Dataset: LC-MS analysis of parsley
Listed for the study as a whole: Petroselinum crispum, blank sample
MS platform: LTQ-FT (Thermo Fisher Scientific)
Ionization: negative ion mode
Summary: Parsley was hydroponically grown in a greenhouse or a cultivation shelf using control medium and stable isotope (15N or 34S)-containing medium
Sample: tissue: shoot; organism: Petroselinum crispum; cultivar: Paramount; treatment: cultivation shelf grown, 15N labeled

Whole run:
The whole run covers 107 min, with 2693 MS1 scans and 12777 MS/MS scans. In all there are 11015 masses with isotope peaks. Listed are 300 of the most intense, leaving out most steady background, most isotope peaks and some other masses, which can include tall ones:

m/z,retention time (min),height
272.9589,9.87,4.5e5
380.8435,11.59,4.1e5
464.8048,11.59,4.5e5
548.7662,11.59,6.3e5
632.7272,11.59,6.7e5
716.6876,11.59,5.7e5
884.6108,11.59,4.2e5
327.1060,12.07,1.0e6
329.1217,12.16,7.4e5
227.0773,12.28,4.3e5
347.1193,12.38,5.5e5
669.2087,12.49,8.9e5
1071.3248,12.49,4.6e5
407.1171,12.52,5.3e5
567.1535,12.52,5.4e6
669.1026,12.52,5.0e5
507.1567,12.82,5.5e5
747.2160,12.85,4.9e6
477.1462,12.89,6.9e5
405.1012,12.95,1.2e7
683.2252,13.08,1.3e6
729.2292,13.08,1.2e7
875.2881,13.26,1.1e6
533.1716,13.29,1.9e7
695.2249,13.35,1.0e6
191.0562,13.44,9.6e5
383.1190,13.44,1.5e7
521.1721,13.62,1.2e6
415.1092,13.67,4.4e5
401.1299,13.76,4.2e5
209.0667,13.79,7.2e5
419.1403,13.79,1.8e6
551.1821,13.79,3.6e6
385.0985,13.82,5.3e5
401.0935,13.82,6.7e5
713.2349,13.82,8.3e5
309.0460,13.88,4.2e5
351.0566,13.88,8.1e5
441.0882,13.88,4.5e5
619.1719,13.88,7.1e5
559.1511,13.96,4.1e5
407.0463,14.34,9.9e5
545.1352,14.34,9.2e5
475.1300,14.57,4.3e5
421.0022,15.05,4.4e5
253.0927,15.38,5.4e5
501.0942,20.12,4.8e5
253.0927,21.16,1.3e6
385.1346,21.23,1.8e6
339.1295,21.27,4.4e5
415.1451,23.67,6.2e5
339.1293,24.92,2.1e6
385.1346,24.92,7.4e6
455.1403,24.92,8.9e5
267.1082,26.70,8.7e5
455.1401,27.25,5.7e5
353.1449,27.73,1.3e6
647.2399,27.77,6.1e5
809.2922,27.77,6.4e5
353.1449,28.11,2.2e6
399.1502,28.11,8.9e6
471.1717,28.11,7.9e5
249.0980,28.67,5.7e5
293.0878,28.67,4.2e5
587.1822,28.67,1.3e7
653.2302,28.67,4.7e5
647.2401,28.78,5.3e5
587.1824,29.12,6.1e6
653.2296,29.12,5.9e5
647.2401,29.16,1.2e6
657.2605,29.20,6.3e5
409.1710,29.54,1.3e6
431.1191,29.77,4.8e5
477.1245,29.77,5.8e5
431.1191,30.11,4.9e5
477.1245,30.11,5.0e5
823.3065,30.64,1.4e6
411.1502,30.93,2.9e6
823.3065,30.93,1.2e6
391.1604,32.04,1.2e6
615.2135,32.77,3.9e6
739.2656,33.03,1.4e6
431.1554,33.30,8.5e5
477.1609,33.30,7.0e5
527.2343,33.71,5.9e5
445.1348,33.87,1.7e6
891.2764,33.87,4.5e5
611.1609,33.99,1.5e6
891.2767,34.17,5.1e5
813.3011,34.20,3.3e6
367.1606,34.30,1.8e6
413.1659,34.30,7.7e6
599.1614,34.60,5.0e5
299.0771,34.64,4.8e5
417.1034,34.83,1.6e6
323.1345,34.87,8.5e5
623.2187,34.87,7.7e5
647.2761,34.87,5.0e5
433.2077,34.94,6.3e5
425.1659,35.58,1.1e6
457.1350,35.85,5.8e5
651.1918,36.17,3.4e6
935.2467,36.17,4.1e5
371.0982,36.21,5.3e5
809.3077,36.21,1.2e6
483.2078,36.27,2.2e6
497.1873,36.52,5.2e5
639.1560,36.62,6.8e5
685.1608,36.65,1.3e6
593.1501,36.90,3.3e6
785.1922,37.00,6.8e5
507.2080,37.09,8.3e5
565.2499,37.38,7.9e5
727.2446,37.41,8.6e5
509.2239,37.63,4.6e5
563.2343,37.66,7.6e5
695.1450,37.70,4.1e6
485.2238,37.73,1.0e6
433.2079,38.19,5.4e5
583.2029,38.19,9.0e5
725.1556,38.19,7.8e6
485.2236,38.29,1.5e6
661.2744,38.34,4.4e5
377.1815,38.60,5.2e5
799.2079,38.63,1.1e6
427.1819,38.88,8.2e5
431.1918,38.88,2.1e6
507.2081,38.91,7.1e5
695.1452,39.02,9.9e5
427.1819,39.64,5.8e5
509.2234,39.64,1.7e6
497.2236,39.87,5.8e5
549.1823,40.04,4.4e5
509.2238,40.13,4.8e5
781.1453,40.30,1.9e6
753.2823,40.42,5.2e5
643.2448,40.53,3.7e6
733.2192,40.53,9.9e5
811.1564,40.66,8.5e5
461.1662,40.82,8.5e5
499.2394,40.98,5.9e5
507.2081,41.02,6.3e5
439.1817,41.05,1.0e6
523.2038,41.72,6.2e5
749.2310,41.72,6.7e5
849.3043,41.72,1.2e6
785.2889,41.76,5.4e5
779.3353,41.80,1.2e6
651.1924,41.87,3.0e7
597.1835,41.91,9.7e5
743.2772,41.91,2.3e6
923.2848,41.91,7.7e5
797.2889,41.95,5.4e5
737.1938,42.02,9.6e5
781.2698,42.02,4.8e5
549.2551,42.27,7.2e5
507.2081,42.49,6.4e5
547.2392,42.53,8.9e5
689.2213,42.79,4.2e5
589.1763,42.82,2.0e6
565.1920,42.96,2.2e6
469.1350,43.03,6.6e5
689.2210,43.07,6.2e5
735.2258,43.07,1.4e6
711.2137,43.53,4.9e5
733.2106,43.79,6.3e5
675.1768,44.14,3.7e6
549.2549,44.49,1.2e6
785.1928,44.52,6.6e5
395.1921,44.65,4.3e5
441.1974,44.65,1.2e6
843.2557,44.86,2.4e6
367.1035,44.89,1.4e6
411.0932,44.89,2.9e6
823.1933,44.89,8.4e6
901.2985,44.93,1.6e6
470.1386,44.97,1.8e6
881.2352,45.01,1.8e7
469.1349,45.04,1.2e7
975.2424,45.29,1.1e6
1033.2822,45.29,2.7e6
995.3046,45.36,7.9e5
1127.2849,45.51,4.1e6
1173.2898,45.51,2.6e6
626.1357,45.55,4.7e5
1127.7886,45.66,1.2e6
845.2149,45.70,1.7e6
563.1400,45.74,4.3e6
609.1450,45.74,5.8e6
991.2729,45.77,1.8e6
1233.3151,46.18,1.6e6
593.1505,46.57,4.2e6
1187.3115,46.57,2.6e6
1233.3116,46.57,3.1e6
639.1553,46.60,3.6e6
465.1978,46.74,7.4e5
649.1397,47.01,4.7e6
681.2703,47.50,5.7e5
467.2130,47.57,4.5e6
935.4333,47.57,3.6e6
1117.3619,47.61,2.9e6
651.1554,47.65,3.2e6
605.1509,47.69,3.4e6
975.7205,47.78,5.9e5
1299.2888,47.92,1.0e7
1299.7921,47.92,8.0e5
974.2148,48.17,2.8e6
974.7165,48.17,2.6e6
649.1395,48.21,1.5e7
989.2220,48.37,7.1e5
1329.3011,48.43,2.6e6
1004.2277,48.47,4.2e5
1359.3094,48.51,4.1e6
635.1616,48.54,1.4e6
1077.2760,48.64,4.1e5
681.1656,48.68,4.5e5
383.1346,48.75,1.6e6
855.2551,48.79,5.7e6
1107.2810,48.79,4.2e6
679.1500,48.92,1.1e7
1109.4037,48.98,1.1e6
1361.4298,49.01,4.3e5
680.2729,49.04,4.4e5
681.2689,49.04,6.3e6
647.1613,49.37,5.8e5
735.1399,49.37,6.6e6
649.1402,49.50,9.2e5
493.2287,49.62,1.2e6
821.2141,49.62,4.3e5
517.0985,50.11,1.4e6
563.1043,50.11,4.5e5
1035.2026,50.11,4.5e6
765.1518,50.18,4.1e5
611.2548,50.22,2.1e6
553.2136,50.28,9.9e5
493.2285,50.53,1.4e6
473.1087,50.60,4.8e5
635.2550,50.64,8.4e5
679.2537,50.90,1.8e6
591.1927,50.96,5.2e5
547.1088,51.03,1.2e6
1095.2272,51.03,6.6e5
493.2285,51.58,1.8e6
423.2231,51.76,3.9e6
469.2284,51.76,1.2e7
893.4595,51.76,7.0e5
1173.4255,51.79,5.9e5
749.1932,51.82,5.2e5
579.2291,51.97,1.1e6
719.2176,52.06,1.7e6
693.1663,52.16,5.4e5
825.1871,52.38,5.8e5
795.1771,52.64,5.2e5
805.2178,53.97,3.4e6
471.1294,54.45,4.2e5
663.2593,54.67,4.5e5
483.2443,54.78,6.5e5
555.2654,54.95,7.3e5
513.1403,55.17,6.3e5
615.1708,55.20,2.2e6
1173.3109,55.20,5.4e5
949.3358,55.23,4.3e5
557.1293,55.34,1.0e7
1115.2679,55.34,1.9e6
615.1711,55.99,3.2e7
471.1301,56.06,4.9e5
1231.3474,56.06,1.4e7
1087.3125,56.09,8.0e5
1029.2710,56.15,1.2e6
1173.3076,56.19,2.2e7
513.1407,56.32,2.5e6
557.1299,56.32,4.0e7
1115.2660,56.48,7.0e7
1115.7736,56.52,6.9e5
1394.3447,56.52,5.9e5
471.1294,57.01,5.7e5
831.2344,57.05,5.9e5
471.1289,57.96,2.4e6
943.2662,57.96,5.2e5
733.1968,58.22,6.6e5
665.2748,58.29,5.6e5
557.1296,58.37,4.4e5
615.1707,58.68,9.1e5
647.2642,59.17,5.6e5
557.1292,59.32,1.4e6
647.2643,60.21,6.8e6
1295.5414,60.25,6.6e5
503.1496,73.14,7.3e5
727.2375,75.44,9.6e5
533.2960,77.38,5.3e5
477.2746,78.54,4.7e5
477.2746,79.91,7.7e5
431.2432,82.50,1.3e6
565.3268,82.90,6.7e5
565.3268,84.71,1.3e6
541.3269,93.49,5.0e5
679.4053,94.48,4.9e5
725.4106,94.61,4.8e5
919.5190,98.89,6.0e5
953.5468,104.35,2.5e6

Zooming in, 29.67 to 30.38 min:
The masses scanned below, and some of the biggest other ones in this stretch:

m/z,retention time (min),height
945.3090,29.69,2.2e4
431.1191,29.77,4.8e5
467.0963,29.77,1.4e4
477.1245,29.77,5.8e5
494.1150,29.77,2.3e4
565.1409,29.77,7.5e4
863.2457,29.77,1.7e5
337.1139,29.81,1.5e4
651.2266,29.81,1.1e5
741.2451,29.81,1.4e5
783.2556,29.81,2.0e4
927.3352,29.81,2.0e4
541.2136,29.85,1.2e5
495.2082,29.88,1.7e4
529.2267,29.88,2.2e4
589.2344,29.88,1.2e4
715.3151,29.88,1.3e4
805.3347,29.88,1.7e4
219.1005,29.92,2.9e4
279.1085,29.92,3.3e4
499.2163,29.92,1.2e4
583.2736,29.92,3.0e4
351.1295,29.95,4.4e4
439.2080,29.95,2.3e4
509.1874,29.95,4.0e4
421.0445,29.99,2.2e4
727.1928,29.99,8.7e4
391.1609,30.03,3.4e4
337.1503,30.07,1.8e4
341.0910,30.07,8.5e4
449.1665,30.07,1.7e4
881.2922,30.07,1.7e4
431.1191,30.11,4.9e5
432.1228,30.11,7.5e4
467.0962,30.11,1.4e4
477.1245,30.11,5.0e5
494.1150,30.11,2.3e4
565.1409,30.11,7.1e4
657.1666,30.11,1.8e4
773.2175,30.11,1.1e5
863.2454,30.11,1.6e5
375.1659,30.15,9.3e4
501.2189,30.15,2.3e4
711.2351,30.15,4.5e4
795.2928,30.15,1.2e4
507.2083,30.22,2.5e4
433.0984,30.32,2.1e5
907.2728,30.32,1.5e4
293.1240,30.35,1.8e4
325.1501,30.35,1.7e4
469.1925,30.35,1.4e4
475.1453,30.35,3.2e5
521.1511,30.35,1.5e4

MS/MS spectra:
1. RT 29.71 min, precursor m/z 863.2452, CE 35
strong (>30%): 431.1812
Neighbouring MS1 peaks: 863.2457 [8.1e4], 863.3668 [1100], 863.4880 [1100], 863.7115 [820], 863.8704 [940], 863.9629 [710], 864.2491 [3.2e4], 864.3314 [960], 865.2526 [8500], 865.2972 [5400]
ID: Likely formula C18H24O12 ([2M-H]-, ion C36H47O24-). Another ion of the same compound would help confirm this.
Peak assignments: 431.1812 C34H23-

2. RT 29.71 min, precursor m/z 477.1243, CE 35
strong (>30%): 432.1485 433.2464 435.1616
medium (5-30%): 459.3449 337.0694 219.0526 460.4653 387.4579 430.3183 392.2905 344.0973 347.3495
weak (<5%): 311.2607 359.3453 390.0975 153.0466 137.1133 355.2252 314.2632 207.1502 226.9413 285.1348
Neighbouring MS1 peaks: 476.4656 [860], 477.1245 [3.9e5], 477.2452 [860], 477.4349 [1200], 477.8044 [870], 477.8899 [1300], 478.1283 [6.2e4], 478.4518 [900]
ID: Ion formula probably C19H25O14-. Another ion of the same compound would help confirm this. Much of the strong signal is not assigned to this ion.

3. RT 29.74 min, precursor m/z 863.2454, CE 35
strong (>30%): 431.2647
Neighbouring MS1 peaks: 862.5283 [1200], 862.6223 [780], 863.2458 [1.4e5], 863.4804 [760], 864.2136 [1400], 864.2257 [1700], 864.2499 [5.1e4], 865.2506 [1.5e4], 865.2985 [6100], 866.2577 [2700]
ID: Likely formula C18H24O12 ([2M-H]-, ion C36H47O24-). Another ion of the same compound would help confirm this.
Peak assignments: 431.2647 C22H39O8-

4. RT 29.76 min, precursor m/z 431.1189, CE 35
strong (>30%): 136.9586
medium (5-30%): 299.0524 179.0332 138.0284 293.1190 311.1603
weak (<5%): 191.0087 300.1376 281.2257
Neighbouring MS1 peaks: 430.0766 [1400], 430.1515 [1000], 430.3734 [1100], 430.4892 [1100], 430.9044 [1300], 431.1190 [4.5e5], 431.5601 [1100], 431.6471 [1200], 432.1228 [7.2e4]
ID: Elutes with scan 2, and together they fit one molecule, C18H24O12, as [M+HCOO]- there and [M-H]- here. That would make the ion C18H23O12-.

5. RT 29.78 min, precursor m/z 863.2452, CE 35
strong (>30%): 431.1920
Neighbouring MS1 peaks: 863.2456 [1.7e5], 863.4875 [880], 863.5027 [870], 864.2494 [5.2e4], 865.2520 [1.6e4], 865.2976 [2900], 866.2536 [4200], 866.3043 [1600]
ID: Likely formula C18H24O12 ([2M-H]-, ion C36H47O24-). Another ion of the same compound would help confirm this.
Peak assignments: 431.1920 C20H31O10-

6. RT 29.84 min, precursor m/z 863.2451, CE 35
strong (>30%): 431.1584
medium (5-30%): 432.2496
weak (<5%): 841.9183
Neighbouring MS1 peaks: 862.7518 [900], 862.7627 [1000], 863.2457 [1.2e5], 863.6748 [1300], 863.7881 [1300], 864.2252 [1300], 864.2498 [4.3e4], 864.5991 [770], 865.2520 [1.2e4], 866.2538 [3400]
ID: Composition C36H47O24-; not identified further. Another ion of the same compound would help confirm this.

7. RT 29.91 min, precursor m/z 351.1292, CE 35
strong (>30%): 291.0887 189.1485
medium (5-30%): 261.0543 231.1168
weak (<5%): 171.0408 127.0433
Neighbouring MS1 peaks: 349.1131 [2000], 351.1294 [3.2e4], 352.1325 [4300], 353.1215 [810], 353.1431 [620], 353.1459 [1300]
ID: Tentative formulas, best first: C15H19N4O6- 0.11.

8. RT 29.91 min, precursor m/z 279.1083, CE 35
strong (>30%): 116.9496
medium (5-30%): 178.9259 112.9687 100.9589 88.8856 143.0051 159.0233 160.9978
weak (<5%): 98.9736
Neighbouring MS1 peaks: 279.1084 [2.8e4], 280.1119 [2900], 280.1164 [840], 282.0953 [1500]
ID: Composition C11H19O8-; not identified further. A better scan would help confirm this. Much of the strong signal is not assigned to this ion.

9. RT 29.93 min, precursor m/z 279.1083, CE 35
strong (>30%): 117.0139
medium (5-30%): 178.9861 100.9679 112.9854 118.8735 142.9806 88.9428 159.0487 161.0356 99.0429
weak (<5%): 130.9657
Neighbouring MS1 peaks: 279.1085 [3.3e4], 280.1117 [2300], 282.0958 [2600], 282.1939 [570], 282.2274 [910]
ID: Composition C11H19O8-; not identified further. A better scan would help confirm this. Much of the strong signal is not assigned to this ion.

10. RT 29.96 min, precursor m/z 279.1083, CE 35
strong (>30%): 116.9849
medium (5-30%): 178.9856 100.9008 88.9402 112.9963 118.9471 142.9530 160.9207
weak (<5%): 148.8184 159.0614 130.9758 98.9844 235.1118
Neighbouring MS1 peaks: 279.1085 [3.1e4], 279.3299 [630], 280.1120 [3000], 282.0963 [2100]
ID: Composition C11H19O8-; not identified further. A better scan would help confirm this. Much of the strong signal is not assigned to this ion.

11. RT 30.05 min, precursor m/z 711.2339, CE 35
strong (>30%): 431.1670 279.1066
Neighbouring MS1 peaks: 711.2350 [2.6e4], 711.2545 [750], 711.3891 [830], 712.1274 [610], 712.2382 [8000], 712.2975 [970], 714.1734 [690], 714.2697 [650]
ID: Tentative formulas, best first: C42H35N2O9- 0.22.

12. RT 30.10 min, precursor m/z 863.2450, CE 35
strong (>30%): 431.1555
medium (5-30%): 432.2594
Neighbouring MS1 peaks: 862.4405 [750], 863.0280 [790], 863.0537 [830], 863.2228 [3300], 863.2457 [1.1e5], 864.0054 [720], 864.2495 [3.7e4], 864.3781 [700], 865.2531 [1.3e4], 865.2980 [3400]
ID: Likely formula C18H24O12 ([2M-H]-, ion C36H47O24-). Another ion of the same compound would help confirm this.
Peak assignments: 431.1555 C19H27O11-

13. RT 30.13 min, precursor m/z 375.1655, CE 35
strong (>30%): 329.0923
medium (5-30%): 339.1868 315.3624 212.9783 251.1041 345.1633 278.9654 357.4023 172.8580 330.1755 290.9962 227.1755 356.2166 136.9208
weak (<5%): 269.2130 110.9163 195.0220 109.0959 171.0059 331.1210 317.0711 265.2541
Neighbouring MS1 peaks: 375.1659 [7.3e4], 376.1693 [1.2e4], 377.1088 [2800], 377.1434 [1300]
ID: Ion formula probably C17H27O9-. Much of the strong signal is not assigned to this ion.

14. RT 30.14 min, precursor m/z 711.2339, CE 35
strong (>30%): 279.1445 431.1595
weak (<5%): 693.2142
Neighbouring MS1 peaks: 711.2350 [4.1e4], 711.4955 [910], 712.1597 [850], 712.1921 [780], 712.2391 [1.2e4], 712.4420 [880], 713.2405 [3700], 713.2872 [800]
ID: Tentative formulas, best first: C42H35N2O9- 0.24.

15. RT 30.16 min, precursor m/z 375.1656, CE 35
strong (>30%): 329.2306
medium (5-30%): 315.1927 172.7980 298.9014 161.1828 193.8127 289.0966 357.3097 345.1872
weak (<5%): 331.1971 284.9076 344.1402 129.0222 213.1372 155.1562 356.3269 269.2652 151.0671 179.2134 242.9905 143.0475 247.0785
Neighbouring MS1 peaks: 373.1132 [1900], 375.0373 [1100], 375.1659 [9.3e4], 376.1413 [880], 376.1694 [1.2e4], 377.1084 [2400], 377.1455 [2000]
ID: Ion formula probably C17H27O9-. Much of the strong signal is not assigned to this ion.

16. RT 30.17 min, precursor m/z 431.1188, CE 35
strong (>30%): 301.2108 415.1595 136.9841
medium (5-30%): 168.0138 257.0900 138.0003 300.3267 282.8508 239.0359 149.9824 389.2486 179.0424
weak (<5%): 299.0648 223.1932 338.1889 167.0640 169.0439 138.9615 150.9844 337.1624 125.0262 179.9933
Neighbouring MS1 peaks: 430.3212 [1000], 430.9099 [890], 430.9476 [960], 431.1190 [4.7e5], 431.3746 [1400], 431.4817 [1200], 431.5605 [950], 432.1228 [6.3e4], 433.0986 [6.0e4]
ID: Composition C18H23O12-; not identified further. A better scan would help confirm this. Much of the strong signal is not assigned to this ion.

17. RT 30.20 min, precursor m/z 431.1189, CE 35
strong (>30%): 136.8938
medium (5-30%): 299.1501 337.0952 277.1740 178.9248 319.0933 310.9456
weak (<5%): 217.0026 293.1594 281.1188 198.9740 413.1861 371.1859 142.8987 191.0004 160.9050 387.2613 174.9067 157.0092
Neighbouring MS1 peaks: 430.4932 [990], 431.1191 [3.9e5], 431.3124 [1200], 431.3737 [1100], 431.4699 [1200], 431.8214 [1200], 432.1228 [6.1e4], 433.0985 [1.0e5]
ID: Composition C18H23O12-; not identified further. A better scan would help confirm this. Much of the strong signal is not assigned to this ion.

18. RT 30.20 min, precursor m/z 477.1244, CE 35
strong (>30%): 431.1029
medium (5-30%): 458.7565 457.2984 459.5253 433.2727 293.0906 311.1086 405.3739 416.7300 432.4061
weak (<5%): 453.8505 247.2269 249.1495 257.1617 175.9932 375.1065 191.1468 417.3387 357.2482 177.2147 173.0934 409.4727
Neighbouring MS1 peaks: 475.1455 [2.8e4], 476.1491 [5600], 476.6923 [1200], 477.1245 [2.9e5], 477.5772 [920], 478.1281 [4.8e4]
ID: Appears at about the same time as scan 16, and the two masses fit one molecule, C18H24O12, as [M-H]- there and [M+HCOO]- here. The ion is then C19H25O14-.

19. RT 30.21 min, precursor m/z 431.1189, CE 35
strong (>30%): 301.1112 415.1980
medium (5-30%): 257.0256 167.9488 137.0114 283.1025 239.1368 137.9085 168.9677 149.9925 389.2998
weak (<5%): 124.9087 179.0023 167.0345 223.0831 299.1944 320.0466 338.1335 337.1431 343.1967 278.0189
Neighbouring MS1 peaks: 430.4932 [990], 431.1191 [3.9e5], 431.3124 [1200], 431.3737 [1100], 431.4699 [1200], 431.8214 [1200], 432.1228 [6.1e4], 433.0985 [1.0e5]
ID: Composition C18H23O12-; not identified further. A better scan would help confirm this. Much of the strong signal is not assigned to this ion.

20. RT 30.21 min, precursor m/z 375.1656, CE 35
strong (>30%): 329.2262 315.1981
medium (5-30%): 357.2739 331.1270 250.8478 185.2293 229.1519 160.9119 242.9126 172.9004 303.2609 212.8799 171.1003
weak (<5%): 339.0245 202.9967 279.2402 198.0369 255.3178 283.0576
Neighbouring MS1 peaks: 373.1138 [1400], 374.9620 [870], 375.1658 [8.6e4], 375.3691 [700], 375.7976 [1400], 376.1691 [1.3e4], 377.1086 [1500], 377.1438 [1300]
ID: Ion formula probably C17H27O9-. Much of the strong signal is not assigned to this ion.

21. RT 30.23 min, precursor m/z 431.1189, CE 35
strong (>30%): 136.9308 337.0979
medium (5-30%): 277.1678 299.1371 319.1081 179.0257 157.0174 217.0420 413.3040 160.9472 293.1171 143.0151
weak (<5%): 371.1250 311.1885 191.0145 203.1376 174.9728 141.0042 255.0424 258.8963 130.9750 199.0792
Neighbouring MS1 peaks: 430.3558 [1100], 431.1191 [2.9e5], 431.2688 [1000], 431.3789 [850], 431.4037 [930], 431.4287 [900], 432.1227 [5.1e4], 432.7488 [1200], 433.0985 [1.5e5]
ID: Composition C18H23O12-; not identified further. A better scan would help confirm this. Much of the strong signal is not assigned to this ion.

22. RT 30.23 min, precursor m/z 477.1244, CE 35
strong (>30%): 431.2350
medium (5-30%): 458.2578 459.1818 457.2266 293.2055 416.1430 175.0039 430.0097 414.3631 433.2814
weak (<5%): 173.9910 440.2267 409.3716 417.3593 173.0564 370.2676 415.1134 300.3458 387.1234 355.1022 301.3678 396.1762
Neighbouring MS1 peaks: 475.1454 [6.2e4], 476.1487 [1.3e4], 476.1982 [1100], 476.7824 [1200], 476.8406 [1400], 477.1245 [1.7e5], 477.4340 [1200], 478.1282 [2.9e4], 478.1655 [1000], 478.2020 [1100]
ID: Elutes with scan 16, and the two masses fit one molecule, C18H24O12, as [M-H]- there and [M+HCOO]- here. That would make the ion C19H25O14-.

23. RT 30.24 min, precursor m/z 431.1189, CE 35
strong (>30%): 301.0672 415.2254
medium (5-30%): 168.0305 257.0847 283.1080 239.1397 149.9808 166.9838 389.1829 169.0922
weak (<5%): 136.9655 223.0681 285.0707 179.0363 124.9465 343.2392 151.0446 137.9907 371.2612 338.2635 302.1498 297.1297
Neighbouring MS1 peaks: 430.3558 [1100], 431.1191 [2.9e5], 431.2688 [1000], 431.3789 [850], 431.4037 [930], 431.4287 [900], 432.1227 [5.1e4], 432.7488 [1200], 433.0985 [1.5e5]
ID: Composition C18H23O12-; not identified further. A better scan would help confirm this. Much of the strong signal is not assigned to this ion.

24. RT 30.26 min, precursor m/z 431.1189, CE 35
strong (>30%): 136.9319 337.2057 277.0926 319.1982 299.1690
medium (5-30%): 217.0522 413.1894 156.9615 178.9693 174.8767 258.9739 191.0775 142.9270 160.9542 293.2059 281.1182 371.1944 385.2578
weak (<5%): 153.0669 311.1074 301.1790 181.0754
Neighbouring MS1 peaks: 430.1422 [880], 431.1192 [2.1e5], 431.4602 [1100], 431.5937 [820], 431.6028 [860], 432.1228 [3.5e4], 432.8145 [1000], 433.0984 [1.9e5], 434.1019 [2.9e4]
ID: Composition C18H23O12-; not identified further. A better scan would help confirm this. Much of the strong signal is not assigned to this ion.

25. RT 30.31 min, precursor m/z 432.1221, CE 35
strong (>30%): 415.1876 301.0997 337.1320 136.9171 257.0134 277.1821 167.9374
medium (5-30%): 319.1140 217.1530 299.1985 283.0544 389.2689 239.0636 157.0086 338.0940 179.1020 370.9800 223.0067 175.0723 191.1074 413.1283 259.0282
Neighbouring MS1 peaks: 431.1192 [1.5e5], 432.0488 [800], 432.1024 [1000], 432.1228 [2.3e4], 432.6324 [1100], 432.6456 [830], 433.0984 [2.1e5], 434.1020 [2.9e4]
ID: Ion formula probably C18H23O12-. What was isolated is the M+1 isotope of that ion.

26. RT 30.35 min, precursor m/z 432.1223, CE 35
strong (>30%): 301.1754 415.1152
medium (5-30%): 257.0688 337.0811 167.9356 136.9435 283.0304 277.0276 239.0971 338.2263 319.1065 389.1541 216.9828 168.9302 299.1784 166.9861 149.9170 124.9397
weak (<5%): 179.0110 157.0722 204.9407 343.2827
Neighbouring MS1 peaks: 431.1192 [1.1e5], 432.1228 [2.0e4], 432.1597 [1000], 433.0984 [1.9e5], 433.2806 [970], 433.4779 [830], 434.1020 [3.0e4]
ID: Ion formula probably C18H23O12-. What was isolated is the M+1 isotope of that ion.

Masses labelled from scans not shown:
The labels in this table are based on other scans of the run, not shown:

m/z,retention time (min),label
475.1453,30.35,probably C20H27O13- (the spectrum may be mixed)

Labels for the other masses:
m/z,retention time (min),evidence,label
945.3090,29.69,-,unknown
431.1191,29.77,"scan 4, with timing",probably [M-H]- of the molecule that gives 477.1245 (tentatively C18H24O12)
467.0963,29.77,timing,probably [M+Cl]- of the molecule that gives 477.1245 (tentatively C18H24O12)
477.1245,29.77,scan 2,"tentatively C19H25O14- (the spectrum may be mixed), which with 431.1191, 467.0963 and 494.1150 fits [M+HCOO]- of C18H24O12"
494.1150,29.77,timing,probably [M+NO3]- of the molecule that gives 477.1245 (tentatively C18H24O12)
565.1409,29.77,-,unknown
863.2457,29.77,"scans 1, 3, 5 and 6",probably C18H24O12 [2M-H]-
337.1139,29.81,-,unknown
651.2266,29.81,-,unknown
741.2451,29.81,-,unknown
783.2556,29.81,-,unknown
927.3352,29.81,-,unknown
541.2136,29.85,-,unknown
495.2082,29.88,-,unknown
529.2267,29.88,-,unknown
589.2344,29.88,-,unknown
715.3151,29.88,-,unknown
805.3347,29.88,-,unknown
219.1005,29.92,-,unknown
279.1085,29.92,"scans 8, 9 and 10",probably C11H19O8- (the spectrum may be mixed)
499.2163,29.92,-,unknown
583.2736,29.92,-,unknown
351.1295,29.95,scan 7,unknown
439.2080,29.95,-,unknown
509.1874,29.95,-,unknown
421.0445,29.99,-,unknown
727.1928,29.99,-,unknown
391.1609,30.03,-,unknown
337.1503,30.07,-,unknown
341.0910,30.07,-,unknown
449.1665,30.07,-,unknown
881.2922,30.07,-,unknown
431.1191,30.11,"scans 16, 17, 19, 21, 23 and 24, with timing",probably [M-H]- of the molecule that gives 477.1245 (tentatively C18H24O12)
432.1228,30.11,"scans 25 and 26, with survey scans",probably an isotope peak of 431.1191
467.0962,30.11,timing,probably [M+Cl]- of the molecule that gives 477.1245 (tentatively C18H24O12)
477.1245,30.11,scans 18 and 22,"tentatively C19H25O14- (the spectrum may be mixed), which with 431.1191, 467.0962 and 494.1150 fits [M+HCOO]- of C18H24O12"
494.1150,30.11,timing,probably [M+NO3]- of the molecule that gives 477.1245 (tentatively C18H24O12)
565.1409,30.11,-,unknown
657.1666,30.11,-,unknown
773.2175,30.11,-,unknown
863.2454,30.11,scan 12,probably C18H24O12 [2M-H]-
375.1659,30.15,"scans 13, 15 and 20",tentatively C17H27O9- (the spectrum may be mixed)
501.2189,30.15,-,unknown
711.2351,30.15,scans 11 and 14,unknown
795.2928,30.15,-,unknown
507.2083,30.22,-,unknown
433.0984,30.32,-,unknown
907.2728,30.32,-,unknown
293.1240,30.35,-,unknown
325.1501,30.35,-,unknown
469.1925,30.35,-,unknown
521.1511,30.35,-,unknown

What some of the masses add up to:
- At 29.77 min, 4 masses probably come from one molecule, C18H24O12: 477.1245 [M+HCOO]-, 431.1191 [M-H]-, 467.0963 [M+Cl]- and 494.1150 [M+NO3]-.
- At 30.11 min, 4 masses probably come from one molecule, C18H24O12: 477.1245 [M+HCOO]-, 431.1191 [M-H]-, 467.0962 [M+Cl]- and 494.1150 [M+NO3]-.